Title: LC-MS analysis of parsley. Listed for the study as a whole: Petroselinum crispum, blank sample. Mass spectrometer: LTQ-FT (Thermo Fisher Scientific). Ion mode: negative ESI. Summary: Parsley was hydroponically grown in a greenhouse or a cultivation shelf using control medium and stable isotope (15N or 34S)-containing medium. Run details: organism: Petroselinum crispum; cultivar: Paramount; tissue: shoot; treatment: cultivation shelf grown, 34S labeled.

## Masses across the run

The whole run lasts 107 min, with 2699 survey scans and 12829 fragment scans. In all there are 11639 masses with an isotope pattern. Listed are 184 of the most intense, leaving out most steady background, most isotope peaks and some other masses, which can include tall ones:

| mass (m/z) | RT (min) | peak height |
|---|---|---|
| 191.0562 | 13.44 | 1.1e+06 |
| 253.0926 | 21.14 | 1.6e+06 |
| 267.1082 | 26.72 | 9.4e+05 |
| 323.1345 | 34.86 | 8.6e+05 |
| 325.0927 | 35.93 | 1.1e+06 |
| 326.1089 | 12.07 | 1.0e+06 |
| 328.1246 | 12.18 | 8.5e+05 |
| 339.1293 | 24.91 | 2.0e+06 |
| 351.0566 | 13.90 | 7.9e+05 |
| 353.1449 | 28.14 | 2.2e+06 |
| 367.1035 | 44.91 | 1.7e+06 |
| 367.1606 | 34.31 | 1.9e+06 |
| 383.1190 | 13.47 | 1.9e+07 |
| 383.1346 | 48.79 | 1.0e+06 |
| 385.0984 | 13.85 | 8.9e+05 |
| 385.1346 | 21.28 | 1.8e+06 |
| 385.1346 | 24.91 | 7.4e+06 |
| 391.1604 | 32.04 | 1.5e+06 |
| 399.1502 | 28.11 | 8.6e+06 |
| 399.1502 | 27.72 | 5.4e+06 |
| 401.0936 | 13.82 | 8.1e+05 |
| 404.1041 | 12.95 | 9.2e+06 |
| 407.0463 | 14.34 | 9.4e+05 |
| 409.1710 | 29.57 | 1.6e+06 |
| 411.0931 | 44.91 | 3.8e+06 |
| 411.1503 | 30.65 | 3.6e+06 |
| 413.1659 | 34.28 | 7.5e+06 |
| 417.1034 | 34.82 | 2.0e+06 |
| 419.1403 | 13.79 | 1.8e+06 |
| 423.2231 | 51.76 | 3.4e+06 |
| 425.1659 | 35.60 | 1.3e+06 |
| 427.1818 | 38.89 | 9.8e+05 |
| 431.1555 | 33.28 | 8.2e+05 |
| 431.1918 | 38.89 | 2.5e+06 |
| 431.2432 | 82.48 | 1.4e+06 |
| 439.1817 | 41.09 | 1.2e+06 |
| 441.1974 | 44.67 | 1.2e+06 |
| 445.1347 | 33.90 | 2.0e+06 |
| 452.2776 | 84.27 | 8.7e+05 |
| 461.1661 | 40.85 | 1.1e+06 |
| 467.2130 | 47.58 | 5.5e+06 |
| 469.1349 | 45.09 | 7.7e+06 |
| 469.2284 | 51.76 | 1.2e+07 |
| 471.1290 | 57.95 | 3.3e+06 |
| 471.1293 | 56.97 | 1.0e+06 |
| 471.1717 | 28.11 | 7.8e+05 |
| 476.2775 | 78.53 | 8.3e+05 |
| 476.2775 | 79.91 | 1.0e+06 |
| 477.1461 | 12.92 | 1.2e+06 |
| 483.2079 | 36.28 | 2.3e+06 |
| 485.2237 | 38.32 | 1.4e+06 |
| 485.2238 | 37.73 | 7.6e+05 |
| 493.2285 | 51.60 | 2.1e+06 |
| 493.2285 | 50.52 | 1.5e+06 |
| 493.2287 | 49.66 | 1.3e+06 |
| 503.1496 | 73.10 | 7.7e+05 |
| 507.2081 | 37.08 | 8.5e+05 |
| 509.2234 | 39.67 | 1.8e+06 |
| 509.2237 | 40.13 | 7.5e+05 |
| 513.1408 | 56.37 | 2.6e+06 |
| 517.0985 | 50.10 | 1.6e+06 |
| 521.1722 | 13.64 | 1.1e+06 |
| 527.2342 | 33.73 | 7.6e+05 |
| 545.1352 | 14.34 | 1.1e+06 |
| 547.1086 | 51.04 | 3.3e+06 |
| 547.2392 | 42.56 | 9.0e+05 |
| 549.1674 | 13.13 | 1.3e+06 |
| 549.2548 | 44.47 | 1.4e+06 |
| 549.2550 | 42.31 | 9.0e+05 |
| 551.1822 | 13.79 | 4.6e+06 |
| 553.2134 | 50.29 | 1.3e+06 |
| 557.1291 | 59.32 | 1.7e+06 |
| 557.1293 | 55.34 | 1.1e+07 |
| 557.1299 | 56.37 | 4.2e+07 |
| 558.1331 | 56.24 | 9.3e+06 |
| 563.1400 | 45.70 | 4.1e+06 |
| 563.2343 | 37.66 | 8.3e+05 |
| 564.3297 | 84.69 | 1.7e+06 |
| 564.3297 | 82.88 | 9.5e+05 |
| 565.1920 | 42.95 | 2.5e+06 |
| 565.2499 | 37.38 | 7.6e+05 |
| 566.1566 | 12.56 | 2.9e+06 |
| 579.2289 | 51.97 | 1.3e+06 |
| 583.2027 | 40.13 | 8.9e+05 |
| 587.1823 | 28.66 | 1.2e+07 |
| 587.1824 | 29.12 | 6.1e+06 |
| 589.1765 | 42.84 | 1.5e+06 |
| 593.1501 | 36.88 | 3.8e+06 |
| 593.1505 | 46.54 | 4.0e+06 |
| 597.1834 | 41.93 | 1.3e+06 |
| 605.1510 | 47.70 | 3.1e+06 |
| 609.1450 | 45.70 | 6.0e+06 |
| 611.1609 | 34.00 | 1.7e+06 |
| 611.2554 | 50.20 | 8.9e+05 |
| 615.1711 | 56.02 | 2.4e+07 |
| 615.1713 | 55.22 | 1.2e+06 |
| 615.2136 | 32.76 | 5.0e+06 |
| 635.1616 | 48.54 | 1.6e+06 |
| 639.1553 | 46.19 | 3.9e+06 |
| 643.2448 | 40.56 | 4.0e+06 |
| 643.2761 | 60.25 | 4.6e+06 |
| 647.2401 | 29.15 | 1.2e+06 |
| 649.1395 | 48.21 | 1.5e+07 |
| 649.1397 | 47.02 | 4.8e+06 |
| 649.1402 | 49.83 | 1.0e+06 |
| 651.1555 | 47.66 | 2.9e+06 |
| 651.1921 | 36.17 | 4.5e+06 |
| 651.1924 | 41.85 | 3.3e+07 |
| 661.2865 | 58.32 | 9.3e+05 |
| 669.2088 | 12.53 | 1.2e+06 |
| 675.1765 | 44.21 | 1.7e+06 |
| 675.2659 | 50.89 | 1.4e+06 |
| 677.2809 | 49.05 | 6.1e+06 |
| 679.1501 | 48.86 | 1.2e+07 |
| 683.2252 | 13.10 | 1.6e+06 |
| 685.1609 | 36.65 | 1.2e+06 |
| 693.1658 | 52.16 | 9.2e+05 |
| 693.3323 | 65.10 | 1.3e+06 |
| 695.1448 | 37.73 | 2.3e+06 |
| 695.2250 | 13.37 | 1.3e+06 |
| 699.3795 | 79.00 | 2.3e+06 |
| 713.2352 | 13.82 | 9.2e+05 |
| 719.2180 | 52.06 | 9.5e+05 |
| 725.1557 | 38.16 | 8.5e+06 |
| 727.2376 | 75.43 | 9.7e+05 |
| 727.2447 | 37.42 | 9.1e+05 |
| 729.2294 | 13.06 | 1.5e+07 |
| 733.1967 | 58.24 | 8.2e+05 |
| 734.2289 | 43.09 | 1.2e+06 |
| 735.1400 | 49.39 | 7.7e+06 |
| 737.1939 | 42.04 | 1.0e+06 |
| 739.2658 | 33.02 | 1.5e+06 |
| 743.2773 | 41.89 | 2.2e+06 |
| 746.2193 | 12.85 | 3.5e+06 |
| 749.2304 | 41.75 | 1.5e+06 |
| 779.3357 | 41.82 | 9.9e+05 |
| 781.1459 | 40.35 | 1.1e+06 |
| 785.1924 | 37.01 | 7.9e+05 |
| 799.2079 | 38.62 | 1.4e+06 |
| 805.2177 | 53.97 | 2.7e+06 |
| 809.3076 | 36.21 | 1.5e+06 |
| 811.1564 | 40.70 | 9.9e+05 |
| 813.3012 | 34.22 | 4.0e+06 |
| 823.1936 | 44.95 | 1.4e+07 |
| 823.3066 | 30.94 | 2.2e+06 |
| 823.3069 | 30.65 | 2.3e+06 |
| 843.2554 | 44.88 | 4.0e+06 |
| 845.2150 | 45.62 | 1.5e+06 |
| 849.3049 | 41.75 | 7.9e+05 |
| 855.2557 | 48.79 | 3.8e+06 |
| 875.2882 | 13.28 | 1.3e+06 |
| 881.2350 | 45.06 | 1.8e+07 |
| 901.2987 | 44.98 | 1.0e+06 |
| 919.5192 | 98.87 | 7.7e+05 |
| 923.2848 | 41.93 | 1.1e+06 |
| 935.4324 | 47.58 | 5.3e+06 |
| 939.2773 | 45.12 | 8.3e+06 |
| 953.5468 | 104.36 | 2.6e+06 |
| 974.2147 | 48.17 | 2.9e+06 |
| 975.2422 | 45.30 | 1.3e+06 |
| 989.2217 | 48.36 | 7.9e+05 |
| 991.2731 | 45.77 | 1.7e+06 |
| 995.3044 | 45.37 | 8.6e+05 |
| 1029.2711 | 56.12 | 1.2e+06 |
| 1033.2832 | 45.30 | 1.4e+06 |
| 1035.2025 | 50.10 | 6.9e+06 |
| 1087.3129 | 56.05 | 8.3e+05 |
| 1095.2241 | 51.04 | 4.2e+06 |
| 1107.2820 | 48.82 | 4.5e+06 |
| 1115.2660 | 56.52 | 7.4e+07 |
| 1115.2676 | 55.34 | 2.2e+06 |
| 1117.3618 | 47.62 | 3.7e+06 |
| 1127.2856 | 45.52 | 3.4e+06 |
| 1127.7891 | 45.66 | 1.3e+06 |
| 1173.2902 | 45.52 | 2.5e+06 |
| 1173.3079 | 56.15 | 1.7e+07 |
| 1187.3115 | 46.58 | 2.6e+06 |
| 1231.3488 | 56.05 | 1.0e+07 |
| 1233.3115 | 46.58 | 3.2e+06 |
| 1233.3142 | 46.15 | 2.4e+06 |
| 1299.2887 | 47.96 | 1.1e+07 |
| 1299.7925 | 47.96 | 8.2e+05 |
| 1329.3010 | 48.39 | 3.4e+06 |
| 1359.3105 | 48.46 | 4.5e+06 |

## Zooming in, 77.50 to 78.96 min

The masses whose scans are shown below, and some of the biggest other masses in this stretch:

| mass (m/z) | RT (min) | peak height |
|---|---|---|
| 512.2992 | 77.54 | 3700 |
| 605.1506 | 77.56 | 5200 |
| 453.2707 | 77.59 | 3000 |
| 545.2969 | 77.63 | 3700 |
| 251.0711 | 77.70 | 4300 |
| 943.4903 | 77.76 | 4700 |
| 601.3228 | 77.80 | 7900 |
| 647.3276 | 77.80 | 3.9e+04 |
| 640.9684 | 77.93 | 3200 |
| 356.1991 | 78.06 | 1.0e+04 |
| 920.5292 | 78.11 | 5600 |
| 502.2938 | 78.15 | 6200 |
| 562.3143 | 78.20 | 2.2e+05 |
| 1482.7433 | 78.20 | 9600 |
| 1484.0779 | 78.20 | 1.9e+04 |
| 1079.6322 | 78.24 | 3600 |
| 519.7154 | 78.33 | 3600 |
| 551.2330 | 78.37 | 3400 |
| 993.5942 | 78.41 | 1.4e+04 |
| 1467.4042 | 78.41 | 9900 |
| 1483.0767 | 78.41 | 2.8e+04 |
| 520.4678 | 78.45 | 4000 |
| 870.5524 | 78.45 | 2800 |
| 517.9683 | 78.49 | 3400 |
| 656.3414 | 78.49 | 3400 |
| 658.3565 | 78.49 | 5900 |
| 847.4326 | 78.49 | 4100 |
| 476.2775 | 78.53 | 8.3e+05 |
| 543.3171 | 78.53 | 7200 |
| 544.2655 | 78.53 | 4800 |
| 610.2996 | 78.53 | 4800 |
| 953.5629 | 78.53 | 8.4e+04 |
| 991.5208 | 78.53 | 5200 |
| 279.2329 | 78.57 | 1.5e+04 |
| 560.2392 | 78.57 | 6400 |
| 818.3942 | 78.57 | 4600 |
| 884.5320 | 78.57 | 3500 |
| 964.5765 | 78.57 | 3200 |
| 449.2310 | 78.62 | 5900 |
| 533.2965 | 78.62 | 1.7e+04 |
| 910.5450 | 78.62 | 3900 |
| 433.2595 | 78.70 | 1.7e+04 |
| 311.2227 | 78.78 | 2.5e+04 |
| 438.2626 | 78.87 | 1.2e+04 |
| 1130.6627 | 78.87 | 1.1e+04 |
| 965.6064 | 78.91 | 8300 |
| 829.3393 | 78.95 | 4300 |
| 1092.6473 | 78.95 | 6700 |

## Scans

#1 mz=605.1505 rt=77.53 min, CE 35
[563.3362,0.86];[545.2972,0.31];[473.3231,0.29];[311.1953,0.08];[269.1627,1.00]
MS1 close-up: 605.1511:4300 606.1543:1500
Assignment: The ion is C28H29O15-. A better scan would help confirm this. Much of the strong signal is not assigned to this ion.

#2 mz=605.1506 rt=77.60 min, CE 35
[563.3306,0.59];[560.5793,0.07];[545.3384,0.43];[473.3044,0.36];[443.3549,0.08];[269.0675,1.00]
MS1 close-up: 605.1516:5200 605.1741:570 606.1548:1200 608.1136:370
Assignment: Tentative composition C28H29O15-. Much of the strong signal is not assigned to this ion.

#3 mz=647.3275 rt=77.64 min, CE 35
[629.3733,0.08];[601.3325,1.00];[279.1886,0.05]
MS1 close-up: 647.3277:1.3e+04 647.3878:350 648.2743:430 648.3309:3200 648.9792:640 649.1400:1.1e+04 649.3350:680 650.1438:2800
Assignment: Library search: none. Tentative formulas, best first: C35H53O7P2- 0.18.

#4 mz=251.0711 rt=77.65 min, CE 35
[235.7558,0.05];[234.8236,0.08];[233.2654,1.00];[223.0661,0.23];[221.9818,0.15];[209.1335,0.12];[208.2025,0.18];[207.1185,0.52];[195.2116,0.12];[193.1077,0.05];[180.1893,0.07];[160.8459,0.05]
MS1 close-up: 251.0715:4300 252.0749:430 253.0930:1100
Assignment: The ion is C16H11O3-. A better scan would help confirm this.

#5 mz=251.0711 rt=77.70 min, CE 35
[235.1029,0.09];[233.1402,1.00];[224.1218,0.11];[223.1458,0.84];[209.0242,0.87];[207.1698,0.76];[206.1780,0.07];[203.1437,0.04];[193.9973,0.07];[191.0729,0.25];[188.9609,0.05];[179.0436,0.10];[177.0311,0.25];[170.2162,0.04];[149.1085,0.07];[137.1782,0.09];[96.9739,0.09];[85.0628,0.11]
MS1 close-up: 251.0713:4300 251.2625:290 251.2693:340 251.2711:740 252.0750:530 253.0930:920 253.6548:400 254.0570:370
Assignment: The ion is C16H11O3-. A better scan would help confirm this.

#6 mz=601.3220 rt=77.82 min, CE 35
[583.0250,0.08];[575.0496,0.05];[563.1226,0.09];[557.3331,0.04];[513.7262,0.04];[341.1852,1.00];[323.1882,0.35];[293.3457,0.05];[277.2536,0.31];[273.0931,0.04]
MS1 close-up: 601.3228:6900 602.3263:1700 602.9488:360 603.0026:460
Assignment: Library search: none. Tentative formulas, best first: C24H50N4O11P- 0.51. Assuming C24H50N4O11P-: assigned ions: 557.3331 C23H50N4O9P-, 341.1852 C13H30N2O6P-.

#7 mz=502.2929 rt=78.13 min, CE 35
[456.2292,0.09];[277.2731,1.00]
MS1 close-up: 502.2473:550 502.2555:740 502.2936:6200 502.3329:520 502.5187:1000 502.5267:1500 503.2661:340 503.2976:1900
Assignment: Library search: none. No formula scored well.

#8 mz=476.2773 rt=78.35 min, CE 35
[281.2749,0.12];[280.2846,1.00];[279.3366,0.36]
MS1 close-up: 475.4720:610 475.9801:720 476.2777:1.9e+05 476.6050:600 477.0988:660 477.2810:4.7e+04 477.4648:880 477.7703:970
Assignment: The ion is C23H43NO7P-. A better scan would help confirm this.

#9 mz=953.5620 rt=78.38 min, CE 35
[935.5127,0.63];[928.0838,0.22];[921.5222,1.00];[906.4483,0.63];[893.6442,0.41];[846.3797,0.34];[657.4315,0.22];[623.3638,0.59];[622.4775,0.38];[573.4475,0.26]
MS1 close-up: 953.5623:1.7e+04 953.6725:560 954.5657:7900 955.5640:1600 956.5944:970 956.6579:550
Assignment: Tentative composition C46H87N2O14P2-. This ion alone may not settle the call.

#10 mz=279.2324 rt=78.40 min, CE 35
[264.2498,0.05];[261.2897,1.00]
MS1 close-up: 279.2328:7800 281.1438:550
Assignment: Tentative composition C18H31O2-. Much of the strong signal is not assigned to this ion.

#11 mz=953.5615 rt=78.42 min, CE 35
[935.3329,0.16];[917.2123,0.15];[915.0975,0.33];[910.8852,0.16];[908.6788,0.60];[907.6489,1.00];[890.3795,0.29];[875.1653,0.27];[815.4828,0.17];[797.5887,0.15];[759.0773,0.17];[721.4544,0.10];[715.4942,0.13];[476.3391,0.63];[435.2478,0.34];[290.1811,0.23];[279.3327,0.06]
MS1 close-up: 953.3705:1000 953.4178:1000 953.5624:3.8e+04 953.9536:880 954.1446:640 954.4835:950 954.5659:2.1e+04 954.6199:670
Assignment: Tentative composition C46H87N2O14P2-. This ion alone may not settle the call. Much of the strong signal is not assigned to this ion.

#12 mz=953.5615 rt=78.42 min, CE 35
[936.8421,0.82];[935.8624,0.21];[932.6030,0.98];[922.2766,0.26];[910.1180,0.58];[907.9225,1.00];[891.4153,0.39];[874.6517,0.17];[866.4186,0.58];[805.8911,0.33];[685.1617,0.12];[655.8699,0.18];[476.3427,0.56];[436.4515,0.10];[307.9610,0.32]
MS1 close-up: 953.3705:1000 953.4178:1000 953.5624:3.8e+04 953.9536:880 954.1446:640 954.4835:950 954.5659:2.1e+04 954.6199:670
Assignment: Tentative composition C46H87N2O14P2-. This ion alone may not settle the call. Much of the strong signal is not assigned to this ion.

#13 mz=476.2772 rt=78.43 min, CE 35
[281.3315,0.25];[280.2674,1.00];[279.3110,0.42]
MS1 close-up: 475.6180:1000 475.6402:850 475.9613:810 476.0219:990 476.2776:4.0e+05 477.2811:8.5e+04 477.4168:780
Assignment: The ion is C23H43NO7P-. A better scan would help confirm this. Much of the strong signal is not assigned to this ion.

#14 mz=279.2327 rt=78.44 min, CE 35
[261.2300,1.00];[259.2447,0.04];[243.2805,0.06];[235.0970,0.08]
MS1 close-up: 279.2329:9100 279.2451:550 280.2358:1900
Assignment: Likely formula C18H32O2 ([M-H]-, ion C18H31O2-). Much of the strong signal is not assigned to this ion.

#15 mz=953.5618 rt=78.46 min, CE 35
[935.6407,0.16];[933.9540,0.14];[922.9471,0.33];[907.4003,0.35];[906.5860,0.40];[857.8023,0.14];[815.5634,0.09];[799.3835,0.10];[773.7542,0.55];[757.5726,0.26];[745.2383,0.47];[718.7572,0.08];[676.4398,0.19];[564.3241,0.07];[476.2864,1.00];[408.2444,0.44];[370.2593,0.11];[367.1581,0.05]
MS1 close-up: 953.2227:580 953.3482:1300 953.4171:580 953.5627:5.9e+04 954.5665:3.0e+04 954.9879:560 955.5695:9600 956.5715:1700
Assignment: Tentative composition C46H87N2O14P2-. This ion alone may not settle the call. Much of the strong signal is not assigned to this ion.

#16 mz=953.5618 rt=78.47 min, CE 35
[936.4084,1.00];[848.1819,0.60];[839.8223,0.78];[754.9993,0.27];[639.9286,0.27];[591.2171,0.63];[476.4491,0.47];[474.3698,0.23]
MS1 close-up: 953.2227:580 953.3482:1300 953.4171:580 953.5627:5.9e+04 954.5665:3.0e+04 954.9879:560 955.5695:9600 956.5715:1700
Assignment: Tentative composition C46H87N2O14P2-. This ion alone may not settle the call. Much of the strong signal is not assigned to this ion.

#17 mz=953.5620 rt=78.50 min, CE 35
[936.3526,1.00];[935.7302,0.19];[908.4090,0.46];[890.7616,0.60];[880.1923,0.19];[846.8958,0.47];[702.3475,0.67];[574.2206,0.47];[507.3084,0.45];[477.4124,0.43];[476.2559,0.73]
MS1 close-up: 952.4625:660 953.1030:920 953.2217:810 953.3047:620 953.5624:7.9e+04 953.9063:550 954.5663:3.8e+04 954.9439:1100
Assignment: Tentative composition C46H87N2O14P2-. This ion alone may not settle the call. Much of the strong signal is not assigned to this ion.

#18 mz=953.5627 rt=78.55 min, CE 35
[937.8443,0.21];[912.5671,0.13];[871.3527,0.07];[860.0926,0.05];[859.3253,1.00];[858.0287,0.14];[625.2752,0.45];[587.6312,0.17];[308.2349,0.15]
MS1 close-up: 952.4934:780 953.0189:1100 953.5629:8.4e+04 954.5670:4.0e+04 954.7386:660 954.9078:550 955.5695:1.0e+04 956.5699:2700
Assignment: Tentative composition C46H87N2O14P2-. This ion alone may not settle the call. Much of the strong signal is not assigned to this ion.

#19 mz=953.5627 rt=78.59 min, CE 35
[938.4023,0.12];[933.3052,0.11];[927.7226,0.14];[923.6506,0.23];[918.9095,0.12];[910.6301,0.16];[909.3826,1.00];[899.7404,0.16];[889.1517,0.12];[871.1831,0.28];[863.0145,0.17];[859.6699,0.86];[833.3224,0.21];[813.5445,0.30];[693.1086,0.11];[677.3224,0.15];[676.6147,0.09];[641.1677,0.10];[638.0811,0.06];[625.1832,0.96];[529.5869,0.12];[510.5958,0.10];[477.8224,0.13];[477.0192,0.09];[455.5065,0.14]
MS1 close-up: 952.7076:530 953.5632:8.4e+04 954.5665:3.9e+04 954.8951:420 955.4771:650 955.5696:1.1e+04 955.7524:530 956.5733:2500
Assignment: Tentative composition C46H87N2O14P2-. This ion alone may not settle the call. Much of the strong signal is not assigned to this ion.

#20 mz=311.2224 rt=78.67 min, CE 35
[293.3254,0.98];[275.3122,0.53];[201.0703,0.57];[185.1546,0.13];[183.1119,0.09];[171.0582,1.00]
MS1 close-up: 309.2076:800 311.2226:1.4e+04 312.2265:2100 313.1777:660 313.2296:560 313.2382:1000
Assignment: Tentative composition C18H31O4-. A better scan would help confirm this. Much of the strong signal is not assigned to this ion.

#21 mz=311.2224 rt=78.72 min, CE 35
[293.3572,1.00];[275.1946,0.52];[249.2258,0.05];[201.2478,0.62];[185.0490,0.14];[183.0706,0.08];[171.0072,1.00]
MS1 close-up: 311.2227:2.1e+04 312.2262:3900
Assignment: Tentative composition C18H31O4-. Much of the strong signal is not assigned to this ion.

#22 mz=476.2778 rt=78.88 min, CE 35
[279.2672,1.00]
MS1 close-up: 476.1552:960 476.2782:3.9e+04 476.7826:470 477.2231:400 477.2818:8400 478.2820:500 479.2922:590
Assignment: Tentative composition C23H43NO7P-. A better scan would help confirm this.

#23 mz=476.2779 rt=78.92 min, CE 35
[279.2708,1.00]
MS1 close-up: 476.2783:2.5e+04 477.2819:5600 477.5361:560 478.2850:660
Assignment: Tentative composition C23H43NO7P-. A better scan would help confirm this.

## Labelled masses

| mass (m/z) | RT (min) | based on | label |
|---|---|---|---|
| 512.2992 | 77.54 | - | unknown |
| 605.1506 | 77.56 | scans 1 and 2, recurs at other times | probably C28H29O15- (the spectrum may be mixed) (perhaps background, or a peak's tail) |
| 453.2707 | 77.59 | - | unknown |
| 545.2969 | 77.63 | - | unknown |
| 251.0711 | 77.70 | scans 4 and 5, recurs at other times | probably C16H11O3- (perhaps background, or a peak's tail) |
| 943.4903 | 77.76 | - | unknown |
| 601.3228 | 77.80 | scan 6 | unknown |
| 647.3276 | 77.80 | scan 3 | unknown |
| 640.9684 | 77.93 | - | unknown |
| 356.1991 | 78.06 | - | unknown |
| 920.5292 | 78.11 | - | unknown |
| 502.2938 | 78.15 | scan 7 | unknown |
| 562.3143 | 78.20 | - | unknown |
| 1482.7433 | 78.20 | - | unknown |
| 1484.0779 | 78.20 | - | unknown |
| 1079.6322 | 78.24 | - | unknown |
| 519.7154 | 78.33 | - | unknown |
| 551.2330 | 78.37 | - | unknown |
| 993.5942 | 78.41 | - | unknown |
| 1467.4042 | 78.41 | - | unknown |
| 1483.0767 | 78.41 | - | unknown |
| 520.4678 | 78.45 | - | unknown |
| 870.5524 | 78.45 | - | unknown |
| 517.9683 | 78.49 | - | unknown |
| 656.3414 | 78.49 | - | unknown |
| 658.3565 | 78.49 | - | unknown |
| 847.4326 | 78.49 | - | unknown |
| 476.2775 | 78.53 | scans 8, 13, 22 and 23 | probably C23H43NO7P- |
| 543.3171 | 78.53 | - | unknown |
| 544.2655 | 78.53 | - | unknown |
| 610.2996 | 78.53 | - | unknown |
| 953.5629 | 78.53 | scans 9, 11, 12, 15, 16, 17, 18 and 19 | tentatively C46H87N2O14P2- |
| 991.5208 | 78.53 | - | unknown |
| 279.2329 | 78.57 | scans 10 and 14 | probably C18H32O2 [M-H]- (the spectrum may be mixed) |
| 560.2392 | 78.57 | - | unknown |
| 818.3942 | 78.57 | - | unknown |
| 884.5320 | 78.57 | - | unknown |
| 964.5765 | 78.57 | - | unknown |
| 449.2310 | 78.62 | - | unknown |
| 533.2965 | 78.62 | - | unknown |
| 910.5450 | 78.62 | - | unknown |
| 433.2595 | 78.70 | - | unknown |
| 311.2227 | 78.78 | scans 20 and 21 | tentatively C18H31O4- (the spectrum may be mixed) |
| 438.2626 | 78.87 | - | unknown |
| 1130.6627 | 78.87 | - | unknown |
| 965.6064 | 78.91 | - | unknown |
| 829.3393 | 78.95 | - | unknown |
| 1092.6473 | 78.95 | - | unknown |